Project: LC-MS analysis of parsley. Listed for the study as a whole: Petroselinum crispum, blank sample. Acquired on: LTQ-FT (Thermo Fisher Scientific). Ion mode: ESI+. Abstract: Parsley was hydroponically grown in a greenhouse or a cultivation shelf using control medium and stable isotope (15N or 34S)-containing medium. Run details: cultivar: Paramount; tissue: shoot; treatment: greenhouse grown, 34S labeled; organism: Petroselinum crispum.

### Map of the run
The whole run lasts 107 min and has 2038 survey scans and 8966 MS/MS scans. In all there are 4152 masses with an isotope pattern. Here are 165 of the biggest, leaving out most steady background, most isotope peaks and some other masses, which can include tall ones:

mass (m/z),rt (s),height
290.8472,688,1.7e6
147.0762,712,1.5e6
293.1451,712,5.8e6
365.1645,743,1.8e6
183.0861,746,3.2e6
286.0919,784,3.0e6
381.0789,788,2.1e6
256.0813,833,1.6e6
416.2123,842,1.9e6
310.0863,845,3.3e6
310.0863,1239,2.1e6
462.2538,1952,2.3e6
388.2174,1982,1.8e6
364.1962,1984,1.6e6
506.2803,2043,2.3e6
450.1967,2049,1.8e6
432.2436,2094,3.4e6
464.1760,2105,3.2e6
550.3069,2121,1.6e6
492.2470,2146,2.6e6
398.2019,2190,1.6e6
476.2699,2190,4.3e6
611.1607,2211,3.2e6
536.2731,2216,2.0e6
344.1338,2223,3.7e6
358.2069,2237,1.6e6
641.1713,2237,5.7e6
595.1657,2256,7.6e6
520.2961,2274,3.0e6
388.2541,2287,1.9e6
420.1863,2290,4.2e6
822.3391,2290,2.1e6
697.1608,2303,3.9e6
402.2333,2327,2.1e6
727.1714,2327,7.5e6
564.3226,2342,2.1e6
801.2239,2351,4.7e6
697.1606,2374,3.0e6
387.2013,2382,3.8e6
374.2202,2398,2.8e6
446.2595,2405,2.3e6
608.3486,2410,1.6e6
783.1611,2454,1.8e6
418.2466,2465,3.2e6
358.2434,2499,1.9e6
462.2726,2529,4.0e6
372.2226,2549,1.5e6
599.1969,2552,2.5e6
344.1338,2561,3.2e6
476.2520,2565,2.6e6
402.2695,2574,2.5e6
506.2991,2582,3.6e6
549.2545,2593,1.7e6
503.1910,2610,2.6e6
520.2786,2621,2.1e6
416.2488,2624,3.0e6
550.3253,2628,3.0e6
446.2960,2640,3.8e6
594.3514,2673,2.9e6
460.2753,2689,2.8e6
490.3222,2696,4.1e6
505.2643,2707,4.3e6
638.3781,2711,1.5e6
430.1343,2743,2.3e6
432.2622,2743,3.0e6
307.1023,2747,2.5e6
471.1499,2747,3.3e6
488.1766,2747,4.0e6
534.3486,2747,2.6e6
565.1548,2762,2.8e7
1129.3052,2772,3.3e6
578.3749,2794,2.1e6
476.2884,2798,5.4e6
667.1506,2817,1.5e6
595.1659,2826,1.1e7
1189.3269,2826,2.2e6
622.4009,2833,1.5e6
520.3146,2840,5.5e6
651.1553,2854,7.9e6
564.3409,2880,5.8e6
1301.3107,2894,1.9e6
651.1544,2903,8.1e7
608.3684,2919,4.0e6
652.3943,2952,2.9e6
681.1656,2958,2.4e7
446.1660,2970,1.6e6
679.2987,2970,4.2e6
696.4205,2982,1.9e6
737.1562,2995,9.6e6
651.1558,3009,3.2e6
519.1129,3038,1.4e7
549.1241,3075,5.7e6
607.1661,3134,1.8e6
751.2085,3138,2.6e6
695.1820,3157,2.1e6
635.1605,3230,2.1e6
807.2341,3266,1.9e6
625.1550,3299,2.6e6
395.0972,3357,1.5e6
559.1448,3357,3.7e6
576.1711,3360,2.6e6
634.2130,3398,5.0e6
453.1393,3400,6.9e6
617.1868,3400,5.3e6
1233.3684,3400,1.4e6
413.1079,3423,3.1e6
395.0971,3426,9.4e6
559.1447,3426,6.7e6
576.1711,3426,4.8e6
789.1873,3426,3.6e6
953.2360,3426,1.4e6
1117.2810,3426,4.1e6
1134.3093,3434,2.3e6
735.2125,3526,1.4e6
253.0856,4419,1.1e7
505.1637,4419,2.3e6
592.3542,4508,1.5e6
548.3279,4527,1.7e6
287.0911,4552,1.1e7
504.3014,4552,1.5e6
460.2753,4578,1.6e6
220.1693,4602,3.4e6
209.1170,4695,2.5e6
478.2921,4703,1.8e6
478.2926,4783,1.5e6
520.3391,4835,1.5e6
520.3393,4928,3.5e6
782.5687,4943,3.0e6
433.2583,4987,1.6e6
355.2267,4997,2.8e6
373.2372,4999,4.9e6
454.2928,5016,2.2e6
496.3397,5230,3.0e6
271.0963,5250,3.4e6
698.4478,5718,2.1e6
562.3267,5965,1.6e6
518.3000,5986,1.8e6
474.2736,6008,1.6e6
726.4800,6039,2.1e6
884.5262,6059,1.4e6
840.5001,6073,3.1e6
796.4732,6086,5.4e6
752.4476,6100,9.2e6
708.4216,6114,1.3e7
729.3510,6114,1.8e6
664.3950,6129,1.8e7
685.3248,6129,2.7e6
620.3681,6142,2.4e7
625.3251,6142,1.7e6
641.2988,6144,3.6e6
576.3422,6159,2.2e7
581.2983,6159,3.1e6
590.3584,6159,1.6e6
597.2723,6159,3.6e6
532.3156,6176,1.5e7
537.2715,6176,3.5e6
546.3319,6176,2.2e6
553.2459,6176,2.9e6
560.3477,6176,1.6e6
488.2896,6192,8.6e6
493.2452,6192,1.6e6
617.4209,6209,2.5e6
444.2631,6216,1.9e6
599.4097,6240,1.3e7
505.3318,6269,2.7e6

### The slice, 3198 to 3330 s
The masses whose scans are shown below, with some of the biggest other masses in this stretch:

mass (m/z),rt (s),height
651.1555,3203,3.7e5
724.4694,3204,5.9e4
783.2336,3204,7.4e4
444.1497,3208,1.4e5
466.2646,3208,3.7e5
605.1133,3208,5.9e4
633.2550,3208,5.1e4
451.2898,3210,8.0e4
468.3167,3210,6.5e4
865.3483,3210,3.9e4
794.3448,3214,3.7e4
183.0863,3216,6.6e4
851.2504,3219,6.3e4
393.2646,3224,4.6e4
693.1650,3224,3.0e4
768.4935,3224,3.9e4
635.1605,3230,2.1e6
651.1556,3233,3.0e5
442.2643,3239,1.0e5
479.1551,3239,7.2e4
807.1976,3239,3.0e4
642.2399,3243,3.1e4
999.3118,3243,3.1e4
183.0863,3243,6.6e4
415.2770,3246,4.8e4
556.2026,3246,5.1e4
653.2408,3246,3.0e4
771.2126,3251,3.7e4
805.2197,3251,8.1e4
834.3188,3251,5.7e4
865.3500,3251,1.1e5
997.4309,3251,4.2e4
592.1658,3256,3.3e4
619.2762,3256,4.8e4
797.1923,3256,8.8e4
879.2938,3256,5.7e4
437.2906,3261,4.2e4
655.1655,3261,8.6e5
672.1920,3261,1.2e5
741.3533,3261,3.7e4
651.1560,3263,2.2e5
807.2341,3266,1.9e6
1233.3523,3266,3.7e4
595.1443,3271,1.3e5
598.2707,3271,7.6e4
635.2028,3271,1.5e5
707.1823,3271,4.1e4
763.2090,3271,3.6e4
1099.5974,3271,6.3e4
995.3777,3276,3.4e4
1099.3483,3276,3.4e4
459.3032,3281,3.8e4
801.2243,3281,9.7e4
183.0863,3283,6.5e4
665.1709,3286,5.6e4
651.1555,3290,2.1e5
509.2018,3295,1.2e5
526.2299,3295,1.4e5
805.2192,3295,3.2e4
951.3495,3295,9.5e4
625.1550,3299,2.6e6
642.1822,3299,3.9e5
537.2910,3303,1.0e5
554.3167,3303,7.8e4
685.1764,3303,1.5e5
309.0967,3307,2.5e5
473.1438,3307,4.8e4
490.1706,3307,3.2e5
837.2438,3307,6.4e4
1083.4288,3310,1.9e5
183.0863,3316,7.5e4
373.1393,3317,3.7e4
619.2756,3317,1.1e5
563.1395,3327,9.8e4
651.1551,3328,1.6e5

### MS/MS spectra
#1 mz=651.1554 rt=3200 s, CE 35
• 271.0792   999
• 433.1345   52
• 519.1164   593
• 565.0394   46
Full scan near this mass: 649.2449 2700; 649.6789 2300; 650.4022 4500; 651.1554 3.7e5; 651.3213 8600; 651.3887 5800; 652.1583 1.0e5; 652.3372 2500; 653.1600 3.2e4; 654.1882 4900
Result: Ranked ion formulas (unconfirmed): C21H37N2O17P2+, score 0.27. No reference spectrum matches.

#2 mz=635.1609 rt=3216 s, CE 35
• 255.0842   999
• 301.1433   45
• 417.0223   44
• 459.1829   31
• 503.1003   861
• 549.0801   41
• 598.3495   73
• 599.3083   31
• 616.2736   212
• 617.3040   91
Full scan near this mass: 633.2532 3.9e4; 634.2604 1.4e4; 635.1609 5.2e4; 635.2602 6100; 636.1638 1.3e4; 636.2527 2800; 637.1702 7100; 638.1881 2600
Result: Best ion formula, uncertain: C27H32NaO16+. This scan alone may not settle the call.
Peak formulas, by exact mass: 503.1003 C18H24NaO15+ (loss of C9H8O) | 301.1433 C18H21O4+ | 255.0842 C10H16NaO6+

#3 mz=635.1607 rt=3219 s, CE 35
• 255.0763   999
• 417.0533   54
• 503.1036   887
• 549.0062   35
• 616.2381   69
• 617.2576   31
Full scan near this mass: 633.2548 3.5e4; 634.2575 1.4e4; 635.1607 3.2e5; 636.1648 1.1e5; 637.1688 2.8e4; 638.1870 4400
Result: Best ion formula, uncertain: C27H32NaO16+. This scan alone may not settle the call.

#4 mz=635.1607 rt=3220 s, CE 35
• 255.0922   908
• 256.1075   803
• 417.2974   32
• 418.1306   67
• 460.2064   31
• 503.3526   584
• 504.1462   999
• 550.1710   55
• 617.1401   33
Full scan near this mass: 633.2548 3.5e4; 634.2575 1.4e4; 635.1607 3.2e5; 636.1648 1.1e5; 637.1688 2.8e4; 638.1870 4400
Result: Best ion formula, uncertain: C27H32NaO16+. This scan alone may not settle the call.

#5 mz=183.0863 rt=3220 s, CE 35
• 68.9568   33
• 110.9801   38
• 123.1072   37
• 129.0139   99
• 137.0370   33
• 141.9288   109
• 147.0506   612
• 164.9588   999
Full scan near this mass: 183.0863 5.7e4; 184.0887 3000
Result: Best ion formula, uncertain: C6H15O6+. Much of the strong signal is not assigned to this ion.

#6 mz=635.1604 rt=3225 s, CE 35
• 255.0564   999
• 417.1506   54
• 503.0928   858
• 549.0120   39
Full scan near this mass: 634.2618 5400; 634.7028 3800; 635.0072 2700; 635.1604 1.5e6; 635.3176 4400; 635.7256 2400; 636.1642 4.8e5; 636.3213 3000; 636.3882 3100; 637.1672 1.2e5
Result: Best ion formula, uncertain: C27H32NaO16+. This scan alone may not settle the call. Much of the strong signal is not assigned to this ion.

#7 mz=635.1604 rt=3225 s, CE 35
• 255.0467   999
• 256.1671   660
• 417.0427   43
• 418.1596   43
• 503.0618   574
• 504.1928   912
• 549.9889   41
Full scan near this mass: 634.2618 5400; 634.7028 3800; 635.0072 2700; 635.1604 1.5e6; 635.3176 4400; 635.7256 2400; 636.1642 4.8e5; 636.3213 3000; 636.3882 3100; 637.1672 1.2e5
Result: Best ion formula, uncertain: C27H32NaO16+. This scan alone may not settle the call.
Peak formulas, by exact mass: 417.0427 C17H14NaO11+ | 255.0467 C9H12NaO7+

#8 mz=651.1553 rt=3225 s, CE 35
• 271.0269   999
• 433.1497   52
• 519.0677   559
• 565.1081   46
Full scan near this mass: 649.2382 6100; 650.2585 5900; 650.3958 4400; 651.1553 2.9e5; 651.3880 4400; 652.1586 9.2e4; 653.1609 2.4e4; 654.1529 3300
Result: Ranked ion formulas (unconfirmed): C21H37N2O17P2+, score 0.18. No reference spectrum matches.

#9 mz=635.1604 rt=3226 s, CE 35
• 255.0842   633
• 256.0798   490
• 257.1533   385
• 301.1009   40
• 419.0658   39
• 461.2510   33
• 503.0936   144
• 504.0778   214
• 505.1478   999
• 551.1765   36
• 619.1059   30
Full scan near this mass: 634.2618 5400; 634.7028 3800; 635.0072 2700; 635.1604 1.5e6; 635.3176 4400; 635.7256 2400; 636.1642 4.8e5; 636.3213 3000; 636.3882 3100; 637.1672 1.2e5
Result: Best ion formula, uncertain: C27H32NaO16+. This scan alone may not settle the call.
Peak formulas, by exact mass: 301.1009 C24H13+ | 257.1533 C17H21O2+ | 255.0842 C10H16NaO6+

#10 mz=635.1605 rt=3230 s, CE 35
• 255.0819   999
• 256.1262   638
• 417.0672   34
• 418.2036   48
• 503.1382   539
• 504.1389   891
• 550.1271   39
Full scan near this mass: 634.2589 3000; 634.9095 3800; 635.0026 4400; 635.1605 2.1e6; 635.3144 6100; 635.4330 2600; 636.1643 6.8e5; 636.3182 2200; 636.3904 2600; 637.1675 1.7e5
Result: Best ion formula, uncertain: C27H32NaO16+. This scan alone may not settle the call.

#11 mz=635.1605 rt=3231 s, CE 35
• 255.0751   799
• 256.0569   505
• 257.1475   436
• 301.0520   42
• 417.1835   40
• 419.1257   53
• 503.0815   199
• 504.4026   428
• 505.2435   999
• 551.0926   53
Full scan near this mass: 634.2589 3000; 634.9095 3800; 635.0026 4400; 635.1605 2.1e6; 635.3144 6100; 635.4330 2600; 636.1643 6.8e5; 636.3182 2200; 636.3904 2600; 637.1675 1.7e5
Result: Best ion formula, uncertain: C27H32NaO16+. This scan alone may not settle the call. Much of the strong signal is not assigned to this ion.

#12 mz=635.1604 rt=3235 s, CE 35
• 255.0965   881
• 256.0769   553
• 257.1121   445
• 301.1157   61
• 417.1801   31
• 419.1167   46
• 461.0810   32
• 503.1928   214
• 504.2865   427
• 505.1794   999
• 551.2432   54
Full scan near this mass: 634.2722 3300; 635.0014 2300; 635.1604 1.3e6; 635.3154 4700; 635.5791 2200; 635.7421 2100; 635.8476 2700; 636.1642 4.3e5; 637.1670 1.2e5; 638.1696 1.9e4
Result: Best ion formula, uncertain: C27H32NaO16+. This scan alone may not settle the call. Much of the strong signal is not assigned to this ion.

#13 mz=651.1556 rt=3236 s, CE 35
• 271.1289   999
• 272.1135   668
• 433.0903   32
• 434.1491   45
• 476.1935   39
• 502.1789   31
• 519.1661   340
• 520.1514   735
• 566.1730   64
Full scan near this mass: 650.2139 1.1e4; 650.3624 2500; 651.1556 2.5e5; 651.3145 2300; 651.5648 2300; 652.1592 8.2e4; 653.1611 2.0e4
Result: Ranked ion formulas (unconfirmed): C21H37N2O17P2+, score 0.09. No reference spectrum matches.

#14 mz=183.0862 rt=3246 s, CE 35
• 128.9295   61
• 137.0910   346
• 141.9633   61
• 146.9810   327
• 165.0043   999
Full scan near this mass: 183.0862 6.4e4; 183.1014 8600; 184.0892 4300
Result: Best ion formula, uncertain: C6H15O6+. Much of the strong signal is not assigned to this ion.

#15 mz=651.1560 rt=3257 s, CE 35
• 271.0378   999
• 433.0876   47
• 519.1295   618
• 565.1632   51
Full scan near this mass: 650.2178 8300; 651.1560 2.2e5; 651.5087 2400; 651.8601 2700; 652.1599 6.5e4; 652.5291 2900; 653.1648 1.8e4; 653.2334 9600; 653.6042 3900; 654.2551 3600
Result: Ion formula C29H31O17+; adduct and structure open. This scan alone may not settle the call.

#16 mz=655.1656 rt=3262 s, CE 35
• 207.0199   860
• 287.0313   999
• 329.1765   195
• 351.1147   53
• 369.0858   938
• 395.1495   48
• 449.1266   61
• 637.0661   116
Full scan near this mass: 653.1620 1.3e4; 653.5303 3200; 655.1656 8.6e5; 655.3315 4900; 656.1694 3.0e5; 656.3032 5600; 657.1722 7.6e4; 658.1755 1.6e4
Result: Ranked ion formulas (unconfirmed): C24H37N2O15P2+, score 0.12. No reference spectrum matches.

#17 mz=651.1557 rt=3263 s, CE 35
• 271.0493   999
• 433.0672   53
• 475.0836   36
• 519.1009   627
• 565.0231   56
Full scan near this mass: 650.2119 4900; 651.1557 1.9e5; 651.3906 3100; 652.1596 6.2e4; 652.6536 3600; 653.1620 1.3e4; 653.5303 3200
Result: Ion formula C29H31O17+; adduct and structure open. This scan alone may not settle the call. Much of the strong signal is not assigned to this ion.

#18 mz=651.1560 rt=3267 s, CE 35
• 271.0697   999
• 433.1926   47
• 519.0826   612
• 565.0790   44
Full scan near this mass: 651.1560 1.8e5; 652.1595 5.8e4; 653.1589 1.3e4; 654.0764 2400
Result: Ion formula C29H31O17+; adduct and structure open. This scan alone may not settle the call. Much of the strong signal is not assigned to this ion.

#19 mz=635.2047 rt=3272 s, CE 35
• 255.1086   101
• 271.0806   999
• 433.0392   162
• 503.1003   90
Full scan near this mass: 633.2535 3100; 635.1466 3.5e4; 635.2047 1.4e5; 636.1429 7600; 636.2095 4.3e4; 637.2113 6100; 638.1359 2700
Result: Ranked ion formulas (unconfirmed): C22H40N2O17P+, score 0.12. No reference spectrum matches.

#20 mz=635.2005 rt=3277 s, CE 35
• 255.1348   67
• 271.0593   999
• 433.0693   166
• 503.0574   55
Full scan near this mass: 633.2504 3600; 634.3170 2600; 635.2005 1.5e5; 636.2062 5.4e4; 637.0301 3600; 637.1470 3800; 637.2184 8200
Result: Ranked ion formulas (unconfirmed): C34H32N2NaO9+, score 0.20. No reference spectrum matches.

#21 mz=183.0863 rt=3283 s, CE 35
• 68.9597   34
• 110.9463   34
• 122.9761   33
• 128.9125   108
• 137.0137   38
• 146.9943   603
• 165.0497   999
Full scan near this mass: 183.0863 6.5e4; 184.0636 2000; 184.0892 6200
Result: Best ion formula, uncertain: C6H15O6+. Much of the strong signal is not assigned to this ion.

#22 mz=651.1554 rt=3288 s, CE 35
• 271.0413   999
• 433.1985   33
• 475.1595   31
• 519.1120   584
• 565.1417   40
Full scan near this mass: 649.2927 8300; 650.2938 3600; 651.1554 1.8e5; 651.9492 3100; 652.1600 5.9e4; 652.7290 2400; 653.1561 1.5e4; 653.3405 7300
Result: Ion formula C29H31O17+; adduct and structure open. This scan alone may not settle the call.

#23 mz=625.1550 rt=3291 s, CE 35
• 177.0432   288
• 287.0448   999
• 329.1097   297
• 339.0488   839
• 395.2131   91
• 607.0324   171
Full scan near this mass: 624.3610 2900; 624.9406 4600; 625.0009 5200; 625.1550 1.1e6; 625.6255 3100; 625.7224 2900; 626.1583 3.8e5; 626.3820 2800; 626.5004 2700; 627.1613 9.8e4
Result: Ranked ion formulas (unconfirmed): C23H35N2O14P2+, score 0.13. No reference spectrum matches.

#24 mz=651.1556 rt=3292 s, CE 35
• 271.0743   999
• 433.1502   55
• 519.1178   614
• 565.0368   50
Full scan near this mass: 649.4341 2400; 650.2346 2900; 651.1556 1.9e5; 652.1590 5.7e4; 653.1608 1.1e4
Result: Ion formula C29H31O17+; adduct and structure open. This scan alone may not settle the call.
Peak formulas, by exact mass: 433.1502 C22H25O9+ | 271.0743 C19H11O2+

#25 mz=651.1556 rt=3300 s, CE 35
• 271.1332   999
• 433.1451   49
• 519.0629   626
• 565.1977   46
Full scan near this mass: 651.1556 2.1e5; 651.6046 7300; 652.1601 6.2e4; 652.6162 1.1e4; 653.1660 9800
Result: Ion formula C29H31O17+; adduct and structure open. This scan alone may not settle the call.
Peak formulas, by exact mass: 519.0629 C19H19O17+ (loss of C10H12) | 271.1332 C17H19O3+

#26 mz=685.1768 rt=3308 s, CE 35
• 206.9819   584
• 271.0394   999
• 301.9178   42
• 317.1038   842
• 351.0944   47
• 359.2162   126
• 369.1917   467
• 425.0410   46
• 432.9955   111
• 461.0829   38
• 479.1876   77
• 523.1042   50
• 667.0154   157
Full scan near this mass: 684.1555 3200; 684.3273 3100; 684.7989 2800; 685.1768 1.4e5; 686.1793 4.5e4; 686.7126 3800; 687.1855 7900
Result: Ranked ion formulas (unconfirmed): C25H39N2O16P2+, score 0.16. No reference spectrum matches.

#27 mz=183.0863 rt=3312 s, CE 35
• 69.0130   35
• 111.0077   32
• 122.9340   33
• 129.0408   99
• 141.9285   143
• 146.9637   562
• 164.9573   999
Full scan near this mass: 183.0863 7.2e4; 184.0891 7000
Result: Best ion formula, uncertain: C6H15O6+. This scan alone may not settle the call. Much of the strong signal is not assigned to this ion.

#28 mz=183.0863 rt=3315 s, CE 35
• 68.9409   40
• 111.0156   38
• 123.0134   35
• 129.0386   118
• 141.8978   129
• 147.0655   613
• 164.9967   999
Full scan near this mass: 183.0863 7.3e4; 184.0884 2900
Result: Best ion formula, uncertain: C6H15O6+. Much of the strong signal is not assigned to this ion.

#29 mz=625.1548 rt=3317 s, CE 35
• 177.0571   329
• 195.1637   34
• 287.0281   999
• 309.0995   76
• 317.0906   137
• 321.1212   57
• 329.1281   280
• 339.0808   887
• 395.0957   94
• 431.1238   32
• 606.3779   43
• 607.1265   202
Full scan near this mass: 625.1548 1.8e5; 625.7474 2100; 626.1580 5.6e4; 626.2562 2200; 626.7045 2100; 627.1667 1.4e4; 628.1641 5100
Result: Ranked ion formulas (unconfirmed): C23H35N2O14P2+, score 0.11. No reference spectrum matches.

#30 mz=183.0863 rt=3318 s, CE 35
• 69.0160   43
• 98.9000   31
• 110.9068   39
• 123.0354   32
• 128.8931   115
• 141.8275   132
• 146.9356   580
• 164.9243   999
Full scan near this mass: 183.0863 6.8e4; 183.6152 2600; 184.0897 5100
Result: Best ion formula, uncertain: C6H15O6+. This scan alone may not settle the call. Much of the strong signal is not assigned to this ion.

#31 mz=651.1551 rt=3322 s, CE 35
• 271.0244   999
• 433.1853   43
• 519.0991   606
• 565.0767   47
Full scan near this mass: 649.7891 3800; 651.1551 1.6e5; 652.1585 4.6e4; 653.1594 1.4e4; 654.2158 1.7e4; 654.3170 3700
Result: Ranked ion formulas (unconfirmed): C21H37N2O17P2+, score 0.21. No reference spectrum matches.

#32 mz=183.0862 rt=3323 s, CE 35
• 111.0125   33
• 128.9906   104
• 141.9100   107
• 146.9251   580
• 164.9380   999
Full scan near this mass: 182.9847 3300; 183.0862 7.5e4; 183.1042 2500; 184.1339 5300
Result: Best ion formula, uncertain: C6H15O6+. This scan alone may not settle the call. Much of the strong signal is not assigned to this ion.

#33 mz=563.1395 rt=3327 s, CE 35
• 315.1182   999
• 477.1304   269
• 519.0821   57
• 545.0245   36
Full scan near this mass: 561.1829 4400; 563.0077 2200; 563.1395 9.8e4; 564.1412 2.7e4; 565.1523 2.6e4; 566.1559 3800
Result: Best ion formula, uncertain: C26H27O14+.
Peak formulas, by exact mass: 315.1182 C25H15+

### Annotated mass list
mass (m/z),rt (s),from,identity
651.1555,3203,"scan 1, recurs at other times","unassigned (perhaps background, or a peak's tail)"
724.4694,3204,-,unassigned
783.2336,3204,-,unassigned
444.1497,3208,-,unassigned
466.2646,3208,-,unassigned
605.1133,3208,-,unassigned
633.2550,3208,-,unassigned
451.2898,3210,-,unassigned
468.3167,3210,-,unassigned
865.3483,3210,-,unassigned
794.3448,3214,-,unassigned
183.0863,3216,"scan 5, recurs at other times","tentatively C6H15O6+ (the spectrum may be mixed) (perhaps background, or a peak's tail)"
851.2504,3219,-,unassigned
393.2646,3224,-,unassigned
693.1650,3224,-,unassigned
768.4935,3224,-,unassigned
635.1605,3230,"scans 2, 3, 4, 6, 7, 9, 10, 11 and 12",tentatively C27H32NaO16+
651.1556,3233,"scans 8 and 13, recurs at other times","unassigned (perhaps background, or a peak's tail)"
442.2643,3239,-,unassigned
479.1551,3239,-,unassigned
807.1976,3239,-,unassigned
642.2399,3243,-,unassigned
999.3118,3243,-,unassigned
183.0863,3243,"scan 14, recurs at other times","tentatively C6H15O6+ (the spectrum may be mixed) (perhaps background, or a peak's tail)"
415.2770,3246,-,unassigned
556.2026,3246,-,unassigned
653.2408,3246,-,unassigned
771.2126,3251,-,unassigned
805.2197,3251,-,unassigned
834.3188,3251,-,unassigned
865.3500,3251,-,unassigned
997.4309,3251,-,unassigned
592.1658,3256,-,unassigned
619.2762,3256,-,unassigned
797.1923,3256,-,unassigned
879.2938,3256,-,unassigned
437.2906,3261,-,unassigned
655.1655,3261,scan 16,unassigned
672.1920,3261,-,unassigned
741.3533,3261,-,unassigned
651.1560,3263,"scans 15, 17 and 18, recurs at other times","probably C29H31O17+ (perhaps background, or a peak's tail)"
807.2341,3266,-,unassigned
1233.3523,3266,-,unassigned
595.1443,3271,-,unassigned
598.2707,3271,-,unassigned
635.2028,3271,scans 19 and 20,unassigned
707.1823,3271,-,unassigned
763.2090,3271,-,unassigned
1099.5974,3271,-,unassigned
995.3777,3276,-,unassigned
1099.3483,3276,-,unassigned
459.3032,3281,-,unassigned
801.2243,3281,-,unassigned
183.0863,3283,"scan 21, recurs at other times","tentatively C6H15O6+ (the spectrum may be mixed) (perhaps background, or a peak's tail)"
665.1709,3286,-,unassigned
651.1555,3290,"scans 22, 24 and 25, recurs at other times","probably C29H31O17+ (perhaps background, or a peak's tail)"
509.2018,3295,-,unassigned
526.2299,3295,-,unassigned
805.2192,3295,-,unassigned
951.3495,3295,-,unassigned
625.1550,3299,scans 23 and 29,unassigned
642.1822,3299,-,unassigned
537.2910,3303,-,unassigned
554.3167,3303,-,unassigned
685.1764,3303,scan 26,unassigned
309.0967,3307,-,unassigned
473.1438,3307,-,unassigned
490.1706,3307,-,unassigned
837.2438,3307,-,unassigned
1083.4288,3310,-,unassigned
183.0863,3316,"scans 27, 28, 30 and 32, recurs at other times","tentatively C6H15O6+ (the spectrum may be mixed) (perhaps background, or a peak's tail)"
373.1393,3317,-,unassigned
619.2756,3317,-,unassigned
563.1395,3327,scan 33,tentatively C26H27O14+
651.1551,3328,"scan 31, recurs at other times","unassigned (perhaps background, or a peak's tail)"